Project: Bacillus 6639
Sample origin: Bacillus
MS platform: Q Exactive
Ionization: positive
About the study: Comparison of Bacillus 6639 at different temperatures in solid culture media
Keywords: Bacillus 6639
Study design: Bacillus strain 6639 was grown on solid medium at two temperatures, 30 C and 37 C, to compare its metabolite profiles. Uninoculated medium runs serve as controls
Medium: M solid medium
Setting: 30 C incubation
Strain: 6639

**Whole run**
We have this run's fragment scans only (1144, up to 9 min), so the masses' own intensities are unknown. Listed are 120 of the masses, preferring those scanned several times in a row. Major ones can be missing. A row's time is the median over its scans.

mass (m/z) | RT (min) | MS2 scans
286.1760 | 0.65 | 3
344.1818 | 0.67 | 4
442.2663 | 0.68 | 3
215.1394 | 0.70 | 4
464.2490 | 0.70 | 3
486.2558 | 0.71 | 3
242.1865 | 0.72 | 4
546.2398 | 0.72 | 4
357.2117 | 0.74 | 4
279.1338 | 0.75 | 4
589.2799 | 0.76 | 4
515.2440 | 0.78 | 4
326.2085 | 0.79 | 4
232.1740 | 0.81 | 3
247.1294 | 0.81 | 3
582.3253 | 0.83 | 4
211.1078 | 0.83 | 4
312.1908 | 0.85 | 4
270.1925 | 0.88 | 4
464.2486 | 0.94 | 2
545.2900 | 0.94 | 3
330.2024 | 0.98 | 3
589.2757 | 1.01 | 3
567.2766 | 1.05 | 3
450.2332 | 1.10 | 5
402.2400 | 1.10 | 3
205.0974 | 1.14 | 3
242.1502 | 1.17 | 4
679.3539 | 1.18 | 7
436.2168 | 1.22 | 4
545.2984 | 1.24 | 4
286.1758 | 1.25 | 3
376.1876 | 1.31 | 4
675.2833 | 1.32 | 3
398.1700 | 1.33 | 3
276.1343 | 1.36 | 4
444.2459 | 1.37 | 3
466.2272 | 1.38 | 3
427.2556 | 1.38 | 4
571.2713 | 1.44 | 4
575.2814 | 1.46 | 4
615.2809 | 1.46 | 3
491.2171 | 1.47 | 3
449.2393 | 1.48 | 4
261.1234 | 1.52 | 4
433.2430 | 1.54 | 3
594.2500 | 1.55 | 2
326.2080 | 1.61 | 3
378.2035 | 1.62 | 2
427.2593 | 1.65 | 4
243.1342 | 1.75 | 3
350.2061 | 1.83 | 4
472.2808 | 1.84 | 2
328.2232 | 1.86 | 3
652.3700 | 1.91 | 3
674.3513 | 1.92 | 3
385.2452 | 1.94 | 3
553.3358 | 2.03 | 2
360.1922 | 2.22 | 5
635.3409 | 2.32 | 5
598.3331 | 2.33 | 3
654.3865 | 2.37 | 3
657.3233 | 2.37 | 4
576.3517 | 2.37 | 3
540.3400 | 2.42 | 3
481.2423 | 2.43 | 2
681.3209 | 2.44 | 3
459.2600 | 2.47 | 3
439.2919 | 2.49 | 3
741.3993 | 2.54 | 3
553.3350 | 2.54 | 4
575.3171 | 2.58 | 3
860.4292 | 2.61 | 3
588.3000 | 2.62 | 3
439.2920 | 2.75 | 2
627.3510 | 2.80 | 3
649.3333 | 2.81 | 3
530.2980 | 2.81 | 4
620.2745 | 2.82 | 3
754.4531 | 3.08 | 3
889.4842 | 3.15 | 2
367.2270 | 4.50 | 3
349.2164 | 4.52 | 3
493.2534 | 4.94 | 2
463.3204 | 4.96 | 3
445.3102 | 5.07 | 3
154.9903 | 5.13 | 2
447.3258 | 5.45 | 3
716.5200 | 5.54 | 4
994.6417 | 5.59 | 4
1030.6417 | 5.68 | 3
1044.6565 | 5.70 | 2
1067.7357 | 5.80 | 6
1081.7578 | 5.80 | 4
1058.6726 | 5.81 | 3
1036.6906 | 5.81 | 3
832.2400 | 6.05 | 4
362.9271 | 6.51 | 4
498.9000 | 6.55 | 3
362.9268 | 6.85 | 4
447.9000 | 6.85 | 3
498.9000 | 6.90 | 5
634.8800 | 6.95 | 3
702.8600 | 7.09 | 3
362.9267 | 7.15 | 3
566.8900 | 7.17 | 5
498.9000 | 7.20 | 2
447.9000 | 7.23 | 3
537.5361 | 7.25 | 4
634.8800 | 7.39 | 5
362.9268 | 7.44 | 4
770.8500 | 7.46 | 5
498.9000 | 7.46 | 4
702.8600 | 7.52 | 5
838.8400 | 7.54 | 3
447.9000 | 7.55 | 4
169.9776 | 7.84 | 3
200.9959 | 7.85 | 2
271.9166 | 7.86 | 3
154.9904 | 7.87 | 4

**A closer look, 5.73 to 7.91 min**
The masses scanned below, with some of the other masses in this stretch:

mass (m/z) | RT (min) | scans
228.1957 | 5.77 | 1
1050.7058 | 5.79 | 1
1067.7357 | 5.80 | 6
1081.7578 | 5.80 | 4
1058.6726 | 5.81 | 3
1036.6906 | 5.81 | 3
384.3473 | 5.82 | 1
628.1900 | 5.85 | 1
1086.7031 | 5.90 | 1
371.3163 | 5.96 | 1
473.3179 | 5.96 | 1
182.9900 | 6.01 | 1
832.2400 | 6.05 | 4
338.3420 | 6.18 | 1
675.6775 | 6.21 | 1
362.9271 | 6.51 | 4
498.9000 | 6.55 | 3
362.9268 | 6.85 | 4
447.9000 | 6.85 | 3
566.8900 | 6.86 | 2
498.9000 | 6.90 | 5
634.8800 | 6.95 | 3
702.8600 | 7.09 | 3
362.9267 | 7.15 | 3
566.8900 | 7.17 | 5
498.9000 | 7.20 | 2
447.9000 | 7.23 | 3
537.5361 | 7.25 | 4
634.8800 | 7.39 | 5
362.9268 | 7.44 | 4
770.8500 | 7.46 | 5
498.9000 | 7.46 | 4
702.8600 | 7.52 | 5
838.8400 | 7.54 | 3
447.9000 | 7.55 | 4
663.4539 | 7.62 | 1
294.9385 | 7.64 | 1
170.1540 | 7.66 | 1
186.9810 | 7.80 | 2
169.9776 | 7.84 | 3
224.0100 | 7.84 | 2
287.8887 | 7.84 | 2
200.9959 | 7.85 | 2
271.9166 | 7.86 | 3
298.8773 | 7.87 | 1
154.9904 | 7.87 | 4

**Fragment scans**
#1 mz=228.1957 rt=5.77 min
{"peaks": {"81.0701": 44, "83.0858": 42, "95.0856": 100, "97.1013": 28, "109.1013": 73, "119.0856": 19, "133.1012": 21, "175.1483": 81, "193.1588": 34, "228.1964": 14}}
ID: Composition C13H26NO2+; not identified further. Estimated probability 1.00. Class: Fatty Acyls.
Assigned peaks:
  228.1964 precursor
  193.1588 C13H21O+ loss of H2O + NH3
  175.1483 C13H19+ loss of 2 H2O + NH3
  133.1012 C10H13+
  119.0856 C9H11+
  109.1013 C8H13+
  97.1013 C7H13+
  95.0856 C7H11+
  83.0858 C6H11+
  81.0701 C6H9+

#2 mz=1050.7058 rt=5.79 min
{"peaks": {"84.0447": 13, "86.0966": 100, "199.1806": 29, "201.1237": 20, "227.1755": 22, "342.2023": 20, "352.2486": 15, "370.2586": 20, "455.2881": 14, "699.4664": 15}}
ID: Ion C54H96N7O13+, likely [M+H]+ of C54H95N7O13; structure open. Estimated probability 0.98.
Assigned peaks:
  370.2586 C20H36NO5+
  342.2023 C16H28N3O5+
  227.1755 C12H23N2O2+
  201.1237 C9H17N2O3+
  199.1806 C11H23N2O+
  86.0966 C5H12N+
  84.0447 C4H6NO+
Possible structures for C54H95N7O13 [M+H]+ (probability):
  CC(C)CCCCCCCCCC1CC(=O)NC(CCC(=O)O)C(=O)NC(CC(C)C)C(=O)NC(CC(C)C)C(=O)NC(CC(C)C)C(=O)NC(CC(=O)O)C(=O)NC(CC(C)C)C(=O)NC(CC(C)C)C(=O)O1 (in silico) (19%)
  [Ile4,7]Surfactin, CCCCCCCCCCCCC1CC(=O)NC(CCC(=O)O)C(=O)NC(CC(C)C)C(=O)NC(CC(C)C)C(=O)NC(C(C)CC)C(=O)NC(CC(=O)O)C(=O)NC(CC(C)C)C(=O)NC(C(C)CC)C(=O)O1 (3%)
  something else (78%)

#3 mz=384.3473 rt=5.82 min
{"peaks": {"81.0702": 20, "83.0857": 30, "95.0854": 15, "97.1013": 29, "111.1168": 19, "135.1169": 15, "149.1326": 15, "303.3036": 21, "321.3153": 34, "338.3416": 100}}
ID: Ion C23H46NO3+, likely [M+H]+ of C23H45NO3; structure open. Estimated probability 0.97.
Assigned peaks:
  338.3416 C22H44NO+ loss of CH2O2
  321.3153 C22H41O+ loss of CH5NO2
  303.3036 C22H39+
  149.1326 C11H17+
  135.1169 C10H15+
  111.1168 C8H15+
  97.1013 C7H13+
  95.0854 C7H11+
  83.0857 C6H11+
  81.0702 C6H9+
Possible structures for C23H45NO3 [M+H]+ (probability):
  23-amino-23-oxotricosanoic acid, NC(=O)CCCCCCCCCCCCCCCCCCCCCC(=O)O (14%)
  something else (86%)

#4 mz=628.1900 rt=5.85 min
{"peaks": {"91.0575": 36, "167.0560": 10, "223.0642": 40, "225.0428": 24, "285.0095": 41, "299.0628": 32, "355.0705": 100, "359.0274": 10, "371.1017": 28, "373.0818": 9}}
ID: Likely siloxane background ion. Estimated probability 0.95.

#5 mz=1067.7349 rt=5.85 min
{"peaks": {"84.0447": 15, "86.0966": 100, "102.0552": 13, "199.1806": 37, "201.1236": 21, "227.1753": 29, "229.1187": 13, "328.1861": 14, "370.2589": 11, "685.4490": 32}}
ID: Comes out with scan 2, and the two masses fit one molecule, C54H95N7O13, as [M+H]+ there and [M+NH4]+ here. Surfactin D, CC(C)CCCCCCCCCCC1CC(=O)NC(CCC(=O)O)C(=O)NC(CC(C)C)C(=O)NC(CC(C)C)C(=O)NC(C(C)C)C(=O)NC(CC(=O)O)C(=O)NC(CC(C)C)C(=O)NC(CC(C)C)C(=O)O1 or a close isomer (C54H95N7O13, [M+NH4]+). Estimated probability 0.95.
Assigned peaks:
  328.1861 C15H26N3O5+
  229.1187 C10H17N2O4+
  227.1753 C12H23N2O2+
  201.1236 C9H17N2O3+
  199.1806 C11H23N2O+
  102.0552 C4H8NO2+
  86.0966 C5H12N+
  84.0447 C4H6NO+
Possible structures for C54H95N7O13 [M+NH4]+ (probability):
  Surfactin D, CC(C)CCCCCCCCCCC1CC(=O)NC(CCC(=O)O)C(=O)NC(CC(C)C)C(=O)NC(CC(C)C)C(=O)NC(C(C)C)C(=O)NC(CC(=O)O)C(=O)NC(CC(C)C)C(=O)NC(CC(C)C)C(=O)O1 (14%)
  CCCCCCCCCCCCCC1CC(=O)NC(CCC(=O)O)C(=O)NC(CC(C)C)C(=O)NC(CC(C)C)C(=O)NC(C(C)C)C(=O)NC(CC(=O)O)C(=O)NC(CC(C)C)C(=O)NC(CC(C)C)C(=O)O1 (in silico) (4%)
  something else (82%)

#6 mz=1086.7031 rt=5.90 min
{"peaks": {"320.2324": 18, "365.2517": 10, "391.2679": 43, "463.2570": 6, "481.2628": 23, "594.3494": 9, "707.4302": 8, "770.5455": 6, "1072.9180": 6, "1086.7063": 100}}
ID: Ion C55H97N7NaO13+, likely [M+Na]+ of C55H97N7O13; structure open. Estimated probability 0.91.

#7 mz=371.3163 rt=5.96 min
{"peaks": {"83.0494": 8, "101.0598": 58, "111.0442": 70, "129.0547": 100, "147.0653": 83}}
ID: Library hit: Di(2-ethylhexyl) adipate; C22H42O4; [M+H]+; CCCCC(CC)COC(=O)CCCCC(=O)OCC(CC)CCCC.
Assigned peaks:
  147.0653 C6H11O4+
  129.0547 C6H9O3+
  111.0442 C6H7O2+
  101.0598 C5H9O2+
  83.0494 C5H7O+

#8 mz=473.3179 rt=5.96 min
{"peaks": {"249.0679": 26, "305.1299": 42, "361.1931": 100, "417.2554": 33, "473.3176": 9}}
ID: Ion C29H46O3P+, likely [M+H]+ of C29H45O3P; structure open. Estimated probability 0.93.
Assigned peaks:
  473.3176 precursor
  417.2554 C25H38O3P+ loss of C4H8
  361.1931 C21H30O3P+
  305.1299 C17H22O3P+
  249.0679 C13H14O3P+
Possible structures for C29H45O3P [M+H]+ (probability):
  CC(C)(C)c1ccc(OP(C)(=O)Oc2ccc(C(C)(C)C)cc2C(C)(C)C)c(C(C)(C)C)c1 (25%)
  bis(2,4-ditert-butylphenyl) methyl phosphite, COP(Oc1ccc(C(C)(C)C)cc1C(C)(C)C)Oc1ccc(C(C)(C)C)cc1C(C)(C)C (14%)
  Cc1cc(C(C)(C)C)c(OP(O)Oc2ccc(C(C)(C)C)cc2C(C)(C)C)c(C(C)(C)C)c1 (11%)
  something else (50%)

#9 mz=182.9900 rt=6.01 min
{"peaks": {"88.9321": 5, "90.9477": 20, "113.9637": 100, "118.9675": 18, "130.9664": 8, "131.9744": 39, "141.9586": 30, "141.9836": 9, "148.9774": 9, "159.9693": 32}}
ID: Likely inorganic or metal-containing ion. Estimated probability 0.80.

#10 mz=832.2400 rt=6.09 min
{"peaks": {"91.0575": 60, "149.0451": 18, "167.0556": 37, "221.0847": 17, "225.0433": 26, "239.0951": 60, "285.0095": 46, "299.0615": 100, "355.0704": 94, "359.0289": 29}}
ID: Likely siloxane background ion. Estimated probability 0.95.

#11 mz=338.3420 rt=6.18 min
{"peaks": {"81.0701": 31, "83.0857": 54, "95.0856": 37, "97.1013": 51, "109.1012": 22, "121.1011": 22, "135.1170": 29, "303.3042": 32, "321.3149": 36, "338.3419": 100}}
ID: Composition C22H44NO+; not identified further. Possibly formed in the source. Estimated probability 1.00.
Assigned peaks:
  338.3419 precursor
  321.3149 C22H41O+ loss of NH3
  303.3042 C22H39+ loss of H2O + NH3
  135.1170 C10H15+
  121.1011 C9H13+
  109.1012 C8H13+
  97.1013 C7H13+
  95.0856 C7H11+
  83.0857 C6H11+
  81.0701 C6H9+

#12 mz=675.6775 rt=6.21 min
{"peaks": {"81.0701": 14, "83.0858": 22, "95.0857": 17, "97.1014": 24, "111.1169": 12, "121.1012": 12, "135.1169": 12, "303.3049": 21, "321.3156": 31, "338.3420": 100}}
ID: Composition C44H87N2O2+; not identified further. Estimated probability 0.99. Class: Fatty Acyls.
Assigned peaks:
  338.3420 C22H44NO+
  321.3156 C22H41O+
  303.3049 C22H39+
  135.1169 C10H15+
  121.1012 C9H13+
  111.1169 C8H15+
  97.1014 C7H13+
  95.0857 C7H11+
  83.0858 C6H11+
  81.0701 C6H9+

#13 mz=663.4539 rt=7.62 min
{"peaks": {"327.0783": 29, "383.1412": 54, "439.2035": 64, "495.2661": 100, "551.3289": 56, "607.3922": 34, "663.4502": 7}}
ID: Neutral formula C42H63O4P ([M+H]+); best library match Tris(2,4-di-tert-butylphenyl)phosphate, SMILES CC(C)(C)c1ccc(OP(=O)(Oc2ccc(C(C)(C)C)cc2C(C)(C)C)Oc2ccc(C(C)(C)C)cc2C(C)(C)C)c(C(C)(C)C)c1.
Assigned peaks:
  663.4502 precursor
  607.3922 C38H56O4P+ loss of C4H8
  551.3289 C34H48O4P+
  495.2661 C30H40O4P+
  439.2035 C26H32O4P+
  383.1412 C22H24O4P+

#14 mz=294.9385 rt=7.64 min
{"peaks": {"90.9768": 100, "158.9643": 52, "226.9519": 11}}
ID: Likely salt cluster ion. Estimated probability 0.80.

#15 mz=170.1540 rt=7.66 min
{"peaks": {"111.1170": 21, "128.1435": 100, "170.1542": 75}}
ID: Ion C10H20NO+, likely [M+H]+ of C10H19NO; structure open. Estimated probability 0.92.
Assigned peaks:
  170.1542 precursor
  128.1435 C8H18N+ loss of C2H2O
  111.1170 C8H15+ loss of C2H5NO

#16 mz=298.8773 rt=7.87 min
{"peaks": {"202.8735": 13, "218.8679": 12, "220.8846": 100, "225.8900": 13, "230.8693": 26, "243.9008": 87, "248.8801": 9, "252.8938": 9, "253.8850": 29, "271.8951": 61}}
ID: Likely inorganic or metal-containing ion. Estimated probability 0.80.

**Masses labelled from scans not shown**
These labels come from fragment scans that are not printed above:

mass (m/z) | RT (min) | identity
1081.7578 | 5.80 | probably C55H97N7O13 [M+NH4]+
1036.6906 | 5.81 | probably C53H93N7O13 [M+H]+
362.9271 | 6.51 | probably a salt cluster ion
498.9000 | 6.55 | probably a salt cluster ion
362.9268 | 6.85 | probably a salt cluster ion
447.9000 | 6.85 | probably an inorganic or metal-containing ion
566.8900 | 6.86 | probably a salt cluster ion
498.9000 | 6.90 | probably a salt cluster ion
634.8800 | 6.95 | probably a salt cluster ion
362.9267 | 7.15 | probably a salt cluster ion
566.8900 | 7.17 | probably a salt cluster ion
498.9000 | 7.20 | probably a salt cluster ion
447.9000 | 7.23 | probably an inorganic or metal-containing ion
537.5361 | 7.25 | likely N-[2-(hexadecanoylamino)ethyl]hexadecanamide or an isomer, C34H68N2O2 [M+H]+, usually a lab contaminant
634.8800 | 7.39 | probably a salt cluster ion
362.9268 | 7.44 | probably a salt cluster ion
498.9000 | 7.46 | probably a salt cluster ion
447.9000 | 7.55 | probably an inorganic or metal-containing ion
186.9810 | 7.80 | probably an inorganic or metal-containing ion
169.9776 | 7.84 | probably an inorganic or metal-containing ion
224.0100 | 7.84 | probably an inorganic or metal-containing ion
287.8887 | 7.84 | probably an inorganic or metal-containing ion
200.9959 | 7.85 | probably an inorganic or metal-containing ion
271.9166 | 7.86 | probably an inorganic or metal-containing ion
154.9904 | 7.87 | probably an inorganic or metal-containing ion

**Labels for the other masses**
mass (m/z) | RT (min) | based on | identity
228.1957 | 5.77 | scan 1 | C13H26NO2+
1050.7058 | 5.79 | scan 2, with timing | probably [M+H]+ of the molecule that gives 1067.7357 (Surfactin D or an isomer)
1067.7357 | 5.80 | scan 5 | Surfactin D or an isomer, C54H95N7O13 [M+NH4]+
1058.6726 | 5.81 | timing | probably [M+Na]+ of the molecule that gives 1036.6906 (C53H93N7O13)
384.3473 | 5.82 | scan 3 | probably C23H45NO3 [M+H]+
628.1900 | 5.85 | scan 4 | probably a siloxane background ion
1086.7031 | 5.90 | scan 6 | probably C55H97N7O13 [M+Na]+
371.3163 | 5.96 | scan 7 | putatively Di(2-ethylhexyl) adipate, C22H42O4 [M+H]+, usually a lab contaminant
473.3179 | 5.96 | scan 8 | probably C29H45O3P [M+H]+
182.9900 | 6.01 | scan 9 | probably an inorganic or metal-containing ion
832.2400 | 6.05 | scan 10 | probably a siloxane background ion
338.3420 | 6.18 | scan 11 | C22H44NO+
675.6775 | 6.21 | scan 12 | C44H87N2O2+
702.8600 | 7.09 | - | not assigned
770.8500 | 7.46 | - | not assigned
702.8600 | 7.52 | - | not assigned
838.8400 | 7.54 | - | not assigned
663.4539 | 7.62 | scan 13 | putatively Tris(2,4-di-tert-butylphenyl)phosphate, C42H63O4P [M+H]+, usually a lab contaminant
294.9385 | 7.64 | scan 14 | probably a salt cluster ion
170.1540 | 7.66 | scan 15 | probably C10H19NO [M+H]+
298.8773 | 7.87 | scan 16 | probably an inorganic or metal-containing ion

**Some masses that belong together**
- At 5.80 min, 2 masses probably come from one molecule, Surfactin D or an isomer (C54H95N7O13): 1067.7357 [M+NH4]+ and 1050.7058 [M+H]+.
- At 5.81 min, 2 masses probably come from one molecule, C53H93N7O13: 1036.6906 [M+H]+ and 1058.6726 [M+Na]+.